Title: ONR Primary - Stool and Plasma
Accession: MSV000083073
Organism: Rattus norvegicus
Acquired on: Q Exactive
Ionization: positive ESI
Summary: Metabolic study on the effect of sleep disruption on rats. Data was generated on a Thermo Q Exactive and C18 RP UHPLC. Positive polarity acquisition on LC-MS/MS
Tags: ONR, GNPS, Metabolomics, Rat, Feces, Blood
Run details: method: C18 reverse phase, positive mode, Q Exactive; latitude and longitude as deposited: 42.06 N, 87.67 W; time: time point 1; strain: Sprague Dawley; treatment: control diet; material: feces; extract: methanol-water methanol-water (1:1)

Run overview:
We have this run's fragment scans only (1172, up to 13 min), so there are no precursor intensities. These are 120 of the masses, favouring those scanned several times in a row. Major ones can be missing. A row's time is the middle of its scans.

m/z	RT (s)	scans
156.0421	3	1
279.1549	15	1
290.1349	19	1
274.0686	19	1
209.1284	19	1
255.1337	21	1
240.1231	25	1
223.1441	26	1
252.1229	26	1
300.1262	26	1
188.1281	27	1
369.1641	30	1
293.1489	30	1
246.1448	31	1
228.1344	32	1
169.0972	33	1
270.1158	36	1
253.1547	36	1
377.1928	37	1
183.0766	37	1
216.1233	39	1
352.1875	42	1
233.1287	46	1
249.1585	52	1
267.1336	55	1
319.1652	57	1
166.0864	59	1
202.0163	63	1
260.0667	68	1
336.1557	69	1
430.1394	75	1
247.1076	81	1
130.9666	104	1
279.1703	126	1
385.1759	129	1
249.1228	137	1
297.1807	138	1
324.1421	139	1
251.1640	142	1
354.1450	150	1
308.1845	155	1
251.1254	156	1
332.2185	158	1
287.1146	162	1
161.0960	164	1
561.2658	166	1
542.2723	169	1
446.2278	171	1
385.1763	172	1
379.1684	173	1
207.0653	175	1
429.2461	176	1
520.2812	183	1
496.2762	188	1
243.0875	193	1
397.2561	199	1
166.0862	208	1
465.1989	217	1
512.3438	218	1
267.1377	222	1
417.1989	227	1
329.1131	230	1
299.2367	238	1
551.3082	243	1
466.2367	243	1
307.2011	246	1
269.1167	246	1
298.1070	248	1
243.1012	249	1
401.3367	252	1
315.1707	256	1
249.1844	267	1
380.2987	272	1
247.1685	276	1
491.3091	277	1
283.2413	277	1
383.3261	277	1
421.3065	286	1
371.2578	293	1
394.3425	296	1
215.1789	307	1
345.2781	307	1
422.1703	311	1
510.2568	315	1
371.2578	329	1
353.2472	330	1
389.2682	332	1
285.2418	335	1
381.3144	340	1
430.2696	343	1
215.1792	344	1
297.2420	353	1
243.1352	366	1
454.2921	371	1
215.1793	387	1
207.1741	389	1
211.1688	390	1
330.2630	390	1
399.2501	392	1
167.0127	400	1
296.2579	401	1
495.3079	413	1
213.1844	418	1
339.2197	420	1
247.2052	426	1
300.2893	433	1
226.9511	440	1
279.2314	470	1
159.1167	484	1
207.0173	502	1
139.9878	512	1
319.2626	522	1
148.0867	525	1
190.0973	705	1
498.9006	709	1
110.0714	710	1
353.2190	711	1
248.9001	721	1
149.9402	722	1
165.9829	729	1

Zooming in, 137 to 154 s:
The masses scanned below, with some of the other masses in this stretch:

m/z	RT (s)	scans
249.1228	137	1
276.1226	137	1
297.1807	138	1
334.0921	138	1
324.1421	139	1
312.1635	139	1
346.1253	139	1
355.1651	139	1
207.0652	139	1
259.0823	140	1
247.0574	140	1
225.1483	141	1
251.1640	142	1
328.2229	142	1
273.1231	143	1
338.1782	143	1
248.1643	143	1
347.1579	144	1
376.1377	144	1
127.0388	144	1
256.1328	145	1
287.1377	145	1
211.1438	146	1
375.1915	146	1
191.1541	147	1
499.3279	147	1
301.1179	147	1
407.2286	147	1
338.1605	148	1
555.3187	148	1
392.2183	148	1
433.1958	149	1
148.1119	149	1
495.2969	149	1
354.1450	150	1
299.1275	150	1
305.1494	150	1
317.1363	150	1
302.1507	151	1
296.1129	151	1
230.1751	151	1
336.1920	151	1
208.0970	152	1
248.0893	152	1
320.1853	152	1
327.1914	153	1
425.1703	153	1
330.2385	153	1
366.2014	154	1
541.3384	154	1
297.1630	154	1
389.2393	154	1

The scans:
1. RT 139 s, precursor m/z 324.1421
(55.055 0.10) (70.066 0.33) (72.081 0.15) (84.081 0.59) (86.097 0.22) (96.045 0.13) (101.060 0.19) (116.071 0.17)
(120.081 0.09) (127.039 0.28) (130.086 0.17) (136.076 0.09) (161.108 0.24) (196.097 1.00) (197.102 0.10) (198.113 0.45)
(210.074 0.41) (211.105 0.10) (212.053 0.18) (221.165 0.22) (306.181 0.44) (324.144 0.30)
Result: Ion formula probably C16H22NO6+. This scan alone may not settle the call.

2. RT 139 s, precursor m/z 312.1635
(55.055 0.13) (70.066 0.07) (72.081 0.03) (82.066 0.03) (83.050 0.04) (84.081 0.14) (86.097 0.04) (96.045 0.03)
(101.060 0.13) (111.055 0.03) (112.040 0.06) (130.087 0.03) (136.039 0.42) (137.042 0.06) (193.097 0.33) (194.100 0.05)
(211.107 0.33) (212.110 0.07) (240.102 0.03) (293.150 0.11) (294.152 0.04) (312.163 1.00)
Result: Assigned ions: 136.039 C7H6NO2+, 112.040 C5H6NO2+, 101.060 C5H9O2+, 84.081 C5H10N+, 70.066 C4H8N+, 55.055 C4H7+. Ion formula probably C16H26NO3S+.

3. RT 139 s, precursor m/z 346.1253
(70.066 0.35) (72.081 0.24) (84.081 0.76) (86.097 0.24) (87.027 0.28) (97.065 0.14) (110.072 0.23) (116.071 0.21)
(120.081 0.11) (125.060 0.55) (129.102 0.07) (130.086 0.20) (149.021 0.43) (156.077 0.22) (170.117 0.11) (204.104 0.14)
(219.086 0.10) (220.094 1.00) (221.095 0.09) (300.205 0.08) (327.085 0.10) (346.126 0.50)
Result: Likely formula C16H21NO6 ([M+Na]+, ion C16H21NNaO6+). This ion alone may not settle the call.

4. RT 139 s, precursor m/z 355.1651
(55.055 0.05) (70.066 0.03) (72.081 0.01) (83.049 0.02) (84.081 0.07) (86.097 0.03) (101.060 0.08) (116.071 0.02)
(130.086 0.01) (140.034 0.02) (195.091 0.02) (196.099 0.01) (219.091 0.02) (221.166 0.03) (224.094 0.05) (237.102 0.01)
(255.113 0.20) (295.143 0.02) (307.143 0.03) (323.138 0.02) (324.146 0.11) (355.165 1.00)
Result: Candidate ion formulas, none certain: C20H23N2O4+, score 0.76. The first would be C20H22N2O4 as [M+H]+. If C20H23N2O4+: peaks explained: 255.113 C15H15N2O2+, 101.060 C5H9O2+, 84.081 C5H10N+.

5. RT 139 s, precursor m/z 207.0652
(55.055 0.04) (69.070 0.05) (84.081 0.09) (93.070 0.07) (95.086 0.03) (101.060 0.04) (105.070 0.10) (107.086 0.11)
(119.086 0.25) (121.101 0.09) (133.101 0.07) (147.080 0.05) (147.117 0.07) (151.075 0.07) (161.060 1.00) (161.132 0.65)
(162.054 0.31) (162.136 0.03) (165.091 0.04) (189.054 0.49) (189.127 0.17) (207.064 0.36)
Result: Likely formula C11H10O4 ([M+H]+, ion C11H11O4+).

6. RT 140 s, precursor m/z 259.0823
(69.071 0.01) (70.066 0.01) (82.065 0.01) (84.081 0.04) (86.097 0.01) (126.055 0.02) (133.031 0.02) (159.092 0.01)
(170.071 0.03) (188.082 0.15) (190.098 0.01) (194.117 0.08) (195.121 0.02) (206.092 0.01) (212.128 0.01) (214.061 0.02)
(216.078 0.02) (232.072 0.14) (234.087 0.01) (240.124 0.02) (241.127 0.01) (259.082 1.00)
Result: Likely formula C12H10N4O3 ([M+H]+, ion C12H11N4O3+). Likely class: Pteridines and derivatives. This scan alone may not settle the call.
Possible structures for C12H10N4O3 [M+H]+ (probability):
  8-methoxy-7-methyl-1H-benzo[g]pteridine-2,4-dione, COc1cc2nc3[nH]c(=O)[nH]c(=O)c3nc2cc1C (0.09)
  11-hydroxylumichrome, Cc1cc2nc3[nH]c(=O)[nH]c(=O)c3nc2cc1CO (0.06)
  none of these (0.85)

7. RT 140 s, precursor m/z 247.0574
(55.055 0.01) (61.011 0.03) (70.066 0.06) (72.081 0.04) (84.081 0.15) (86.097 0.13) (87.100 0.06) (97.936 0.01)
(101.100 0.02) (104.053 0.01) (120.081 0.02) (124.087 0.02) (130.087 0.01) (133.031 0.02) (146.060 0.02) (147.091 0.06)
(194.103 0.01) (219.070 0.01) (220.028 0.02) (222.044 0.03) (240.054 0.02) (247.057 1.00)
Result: Low-mass fragments fit 124.087 C6H10N3+, 55.055 C4H7+.

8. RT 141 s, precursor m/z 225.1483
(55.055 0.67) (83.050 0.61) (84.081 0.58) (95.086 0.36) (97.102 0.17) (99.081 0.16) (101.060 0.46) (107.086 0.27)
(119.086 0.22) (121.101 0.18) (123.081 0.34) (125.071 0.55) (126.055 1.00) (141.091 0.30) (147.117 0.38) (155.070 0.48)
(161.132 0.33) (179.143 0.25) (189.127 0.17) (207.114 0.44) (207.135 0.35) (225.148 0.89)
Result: Neutral losses: 2 H2O to 189.127, CH2O2 to 179.143, CH2O2 + H2O to 161.132. Low-mass fragments fit 155.070 C8H11O3+, 147.117 C11H15+, 101.060 C5H9O2+, 95.086 C7H11+, 83.050 C5H7O+.

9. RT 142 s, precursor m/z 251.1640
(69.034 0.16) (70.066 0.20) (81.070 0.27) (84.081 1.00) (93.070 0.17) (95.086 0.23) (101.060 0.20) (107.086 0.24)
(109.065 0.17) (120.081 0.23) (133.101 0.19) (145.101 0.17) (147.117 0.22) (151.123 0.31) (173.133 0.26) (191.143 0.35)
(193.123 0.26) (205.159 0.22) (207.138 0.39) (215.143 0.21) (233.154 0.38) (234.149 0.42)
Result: Neutral losses: H2O to 233.154, 2 H2O to 215.143, CH2O2 to 205.159, C2H4O2 to 191.143. Low-mass fragments fit 173.133 C13H17+, 107.086 C8H11+, 95.086 C7H11+, 84.081 C5H10N+, 81.070 C6H9+. Commonly read as 84.081 (lysine or pipecolate immonium), though other structures fit.

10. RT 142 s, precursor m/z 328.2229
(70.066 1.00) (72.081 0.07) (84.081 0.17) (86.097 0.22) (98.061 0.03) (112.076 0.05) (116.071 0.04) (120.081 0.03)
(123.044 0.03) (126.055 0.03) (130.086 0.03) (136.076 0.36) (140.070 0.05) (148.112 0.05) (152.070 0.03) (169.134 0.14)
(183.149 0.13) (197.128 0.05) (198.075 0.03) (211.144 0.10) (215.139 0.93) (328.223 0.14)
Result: Fragments: 215.139 C10H19N2O3+, 169.134 C9H17N2O+, 136.076 C8H10NO+, 86.097 C5H12N+, 84.081 C5H10N+, 70.066 C4H8N+. [M+H]+ of C16H29N3O4; a weak lead is Ile-Pro-Val, CCC(C)C(N)C(=O)N1CCCC1C(=O)NC(C(=O)O)C(C)C or something close to it.

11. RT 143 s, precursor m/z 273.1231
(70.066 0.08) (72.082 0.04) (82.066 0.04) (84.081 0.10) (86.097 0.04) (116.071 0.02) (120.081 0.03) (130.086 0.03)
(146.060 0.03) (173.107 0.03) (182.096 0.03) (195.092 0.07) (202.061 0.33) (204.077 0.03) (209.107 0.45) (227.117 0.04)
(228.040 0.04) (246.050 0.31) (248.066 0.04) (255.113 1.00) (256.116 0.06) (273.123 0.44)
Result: Assigned ions: 255.113 C15H15N2O2+, 209.107 C14H13N2+, 84.081 C5H10N+. Likely formula C15H16N2O3 ([M+H]+, ion C15H17N2O3+).

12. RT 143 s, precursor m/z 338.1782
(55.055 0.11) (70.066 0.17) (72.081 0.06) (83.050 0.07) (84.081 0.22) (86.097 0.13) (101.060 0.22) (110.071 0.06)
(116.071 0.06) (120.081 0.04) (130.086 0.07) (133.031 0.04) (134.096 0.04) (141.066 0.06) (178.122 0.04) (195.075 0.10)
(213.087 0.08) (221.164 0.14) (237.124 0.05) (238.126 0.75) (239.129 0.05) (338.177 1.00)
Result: Candidate ion formulas, none certain: C18H28NO3S+, score 0.63. The first would be C18H27NO3S as [M+H]+. If C18H28NO3S+: assigned product ions: 238.126 C13H20NOS+, 101.060 C5H9O2+, 86.097 C5H12N+, 84.081 C5H10N+, 70.066 C4H8N+, 55.055 C4H7+.

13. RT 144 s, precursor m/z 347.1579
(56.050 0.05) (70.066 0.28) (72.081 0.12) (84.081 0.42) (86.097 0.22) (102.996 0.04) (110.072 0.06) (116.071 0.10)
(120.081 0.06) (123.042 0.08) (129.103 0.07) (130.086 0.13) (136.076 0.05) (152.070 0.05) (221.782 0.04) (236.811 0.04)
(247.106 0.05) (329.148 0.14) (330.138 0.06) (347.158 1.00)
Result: Ion formula probably C16H24N2NaO5+. This ion alone may not settle the call.

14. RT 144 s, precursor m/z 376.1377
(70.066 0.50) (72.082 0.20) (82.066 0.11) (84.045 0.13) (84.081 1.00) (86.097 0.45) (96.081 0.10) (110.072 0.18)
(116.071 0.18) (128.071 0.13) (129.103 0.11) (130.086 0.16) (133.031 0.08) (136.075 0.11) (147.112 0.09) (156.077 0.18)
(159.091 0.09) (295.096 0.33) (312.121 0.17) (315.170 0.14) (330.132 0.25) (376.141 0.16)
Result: The ion is C19H22NO7+. This scan alone may not settle the call.

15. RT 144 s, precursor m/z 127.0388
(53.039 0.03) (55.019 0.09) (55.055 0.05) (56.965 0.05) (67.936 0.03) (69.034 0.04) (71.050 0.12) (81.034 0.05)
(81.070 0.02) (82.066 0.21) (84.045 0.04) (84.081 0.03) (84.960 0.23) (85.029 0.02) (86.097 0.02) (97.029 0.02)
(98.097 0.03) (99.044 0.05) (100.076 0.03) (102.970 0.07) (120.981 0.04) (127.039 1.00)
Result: Neutral losses: CO to 99.044, C2H2O to 85.029, CH2O2 to 81.034, C2H2O3 to 53.039. Low-mass fragments fit 99.044 C5H7O2+, 81.034 C5H5O+, 71.050 C4H7O+, 69.034 C4H5O+, 53.039 C4H5+.

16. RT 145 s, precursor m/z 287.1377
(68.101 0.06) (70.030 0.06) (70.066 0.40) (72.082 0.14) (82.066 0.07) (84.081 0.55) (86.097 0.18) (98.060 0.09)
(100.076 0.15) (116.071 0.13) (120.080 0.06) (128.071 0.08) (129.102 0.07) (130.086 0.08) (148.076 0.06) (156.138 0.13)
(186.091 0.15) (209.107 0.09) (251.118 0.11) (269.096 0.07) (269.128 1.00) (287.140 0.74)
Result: Candidate ion formulas, none certain: C16H19N2O3+, score 0.84. The first would be C16H18N2O3 as [M+H]+. Neutral losses: H2O to 269.128, 2 H2O to 251.118. Low-mass fragments fit 100.076 C5H10NO+, 86.097 C5H12N+, 84.081 C5H10N+, 72.082 C4H10N+, 70.066 C4H8N+. Commonly read as 86.097 (leucine or isoleucine immonium), 84.081 (lysine or pipecolate immonium), 70.066 (proline immonium), though other structures fit.

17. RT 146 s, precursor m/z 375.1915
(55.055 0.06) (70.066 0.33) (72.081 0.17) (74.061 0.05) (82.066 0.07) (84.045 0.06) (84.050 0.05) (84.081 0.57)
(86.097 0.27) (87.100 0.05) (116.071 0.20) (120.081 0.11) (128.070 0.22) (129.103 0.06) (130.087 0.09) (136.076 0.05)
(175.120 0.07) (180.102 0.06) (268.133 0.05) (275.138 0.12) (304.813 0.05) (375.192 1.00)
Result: Ion formula probably C20H27N2O5+. This ion alone may not settle the call.

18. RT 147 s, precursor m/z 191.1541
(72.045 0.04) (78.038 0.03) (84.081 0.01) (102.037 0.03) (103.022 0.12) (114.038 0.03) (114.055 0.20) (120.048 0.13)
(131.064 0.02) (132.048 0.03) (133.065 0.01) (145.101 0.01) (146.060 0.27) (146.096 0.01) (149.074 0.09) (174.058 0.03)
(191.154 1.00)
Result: Ion formula probably C12H19N2+. This ion alone may not settle the call.

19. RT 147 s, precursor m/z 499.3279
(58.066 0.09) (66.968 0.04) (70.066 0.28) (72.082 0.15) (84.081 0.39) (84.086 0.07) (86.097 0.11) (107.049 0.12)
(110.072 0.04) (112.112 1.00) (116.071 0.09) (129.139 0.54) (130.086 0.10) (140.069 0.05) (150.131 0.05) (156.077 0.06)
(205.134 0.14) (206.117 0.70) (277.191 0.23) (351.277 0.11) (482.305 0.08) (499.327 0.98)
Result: Assigned ions: 206.117 C12H16NO2+, 129.139 C7H17N2+, 112.112 C7H14N+. [M+H]+ of C28H42N4O4; a weak lead is O=C(CCc1ccccc1O)NCCCNCCCCNCCCNC(=O)CCc1ccccc1O or something close to it. Likely class: Phenols.
Possible structures for C28H42N4O4 [M+H]+ (probability):
  O=C(CCc1ccccc1O)NCCCNCCCCNCCCNC(=O)CCc1ccccc1O (0.17)
  NCCCNCCCCN(CCCNC(=O)CCc1ccc(O)cc1)C(=O)CCc1ccc(O)cc1 (in silico) (0.07)
  O=C(CCc1ccc(O)cc1)NCCCNCCCCNCCCNC(=O)CCc1ccc(O)cc1 (0.04)
  none of these (0.72)

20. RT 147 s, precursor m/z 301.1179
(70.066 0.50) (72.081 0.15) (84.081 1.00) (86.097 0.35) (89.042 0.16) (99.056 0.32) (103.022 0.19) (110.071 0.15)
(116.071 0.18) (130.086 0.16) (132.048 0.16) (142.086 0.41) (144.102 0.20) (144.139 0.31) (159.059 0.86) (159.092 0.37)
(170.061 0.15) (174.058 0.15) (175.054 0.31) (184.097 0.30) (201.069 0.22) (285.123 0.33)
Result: Ion formula probably C16H17N2O4+. This scan alone may not settle the call.

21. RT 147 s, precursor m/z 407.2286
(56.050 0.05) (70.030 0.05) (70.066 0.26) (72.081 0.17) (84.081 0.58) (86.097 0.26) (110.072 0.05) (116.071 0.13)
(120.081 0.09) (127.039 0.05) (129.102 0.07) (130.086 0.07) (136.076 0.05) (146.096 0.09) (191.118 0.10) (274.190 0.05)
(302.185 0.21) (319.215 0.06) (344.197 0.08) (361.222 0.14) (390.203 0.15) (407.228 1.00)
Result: Ion formula probably C20H31N4O5+. This ion alone may not settle the call.

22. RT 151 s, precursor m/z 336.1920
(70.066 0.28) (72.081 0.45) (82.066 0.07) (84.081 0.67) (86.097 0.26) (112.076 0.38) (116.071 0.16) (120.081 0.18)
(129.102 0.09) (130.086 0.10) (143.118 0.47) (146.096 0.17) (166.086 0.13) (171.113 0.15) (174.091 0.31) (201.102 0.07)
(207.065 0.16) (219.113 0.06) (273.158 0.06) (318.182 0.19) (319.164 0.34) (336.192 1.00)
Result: Fragments: 143.118 C7H15N2O+, 84.081 C5H10N+, 72.081 C4H10N+. Ion formula probably C17H26N3O4+.

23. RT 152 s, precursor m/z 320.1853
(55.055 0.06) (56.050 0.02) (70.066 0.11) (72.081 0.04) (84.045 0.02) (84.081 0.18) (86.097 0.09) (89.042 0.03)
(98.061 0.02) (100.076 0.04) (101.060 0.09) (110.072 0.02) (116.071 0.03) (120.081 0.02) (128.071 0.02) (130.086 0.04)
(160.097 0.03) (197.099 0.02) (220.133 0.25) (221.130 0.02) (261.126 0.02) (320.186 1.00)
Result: The ion is C18H26NO4+.

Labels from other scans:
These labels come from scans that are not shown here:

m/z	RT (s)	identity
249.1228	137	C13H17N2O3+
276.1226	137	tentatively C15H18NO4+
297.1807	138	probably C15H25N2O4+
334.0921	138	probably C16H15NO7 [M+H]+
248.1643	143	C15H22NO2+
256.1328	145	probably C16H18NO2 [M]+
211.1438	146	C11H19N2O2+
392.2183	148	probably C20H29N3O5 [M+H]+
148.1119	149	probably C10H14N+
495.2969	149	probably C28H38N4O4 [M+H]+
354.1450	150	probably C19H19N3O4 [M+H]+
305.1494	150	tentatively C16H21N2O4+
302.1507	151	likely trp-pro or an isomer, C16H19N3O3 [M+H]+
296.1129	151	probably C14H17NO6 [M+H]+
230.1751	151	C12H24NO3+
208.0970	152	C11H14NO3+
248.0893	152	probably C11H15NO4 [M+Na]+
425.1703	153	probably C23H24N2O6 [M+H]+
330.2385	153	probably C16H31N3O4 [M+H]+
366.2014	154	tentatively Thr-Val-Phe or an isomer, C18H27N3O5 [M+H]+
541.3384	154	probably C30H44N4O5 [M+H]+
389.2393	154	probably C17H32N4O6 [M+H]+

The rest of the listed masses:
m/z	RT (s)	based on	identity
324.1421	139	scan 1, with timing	probably [M+H]+ of the molecule that gives 346.1253 (C16H21NO6)
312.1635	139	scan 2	tentatively C16H26NO3S+
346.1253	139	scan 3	probably C16H21NO6 [M+Na]+
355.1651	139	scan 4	unknown
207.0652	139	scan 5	probably C11H10O4 [M+H]+
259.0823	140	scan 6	probably C12H10N4O3 [M+H]+
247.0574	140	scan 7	unknown
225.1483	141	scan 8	unknown
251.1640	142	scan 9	unknown
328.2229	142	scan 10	tentatively Ile-Pro-Val or an isomer, C16H29N3O4 [M+H]+
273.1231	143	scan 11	probably C15H16N2O3 [M+H]+
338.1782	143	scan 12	unknown
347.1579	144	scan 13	tentatively C16H24N2NaO5+
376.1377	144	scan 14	probably C19H22NO7+
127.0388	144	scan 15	unknown
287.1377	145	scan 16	unknown
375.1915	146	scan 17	tentatively C20H27N2O5+
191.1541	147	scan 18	tentatively C12H19N2+
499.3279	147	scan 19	tentatively O=C(CCc1ccccc1O)NCCCNCCCCNCCCNC(=O)CCc1ccccc1O or an isomer, C28H42N4O4 [M+H]+
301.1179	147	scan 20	tentatively C16H17N2O4+
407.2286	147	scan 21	tentatively C20H31N4O5+
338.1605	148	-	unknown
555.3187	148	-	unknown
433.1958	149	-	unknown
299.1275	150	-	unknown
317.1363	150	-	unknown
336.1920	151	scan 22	tentatively C17H26N3O4+
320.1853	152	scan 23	C18H26NO4+
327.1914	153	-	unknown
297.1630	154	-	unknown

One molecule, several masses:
- At 139 s, 2 masses probably come from one molecule, C16H21NO6: 346.1253 [M+Na]+ and 324.1421 [M+H]+.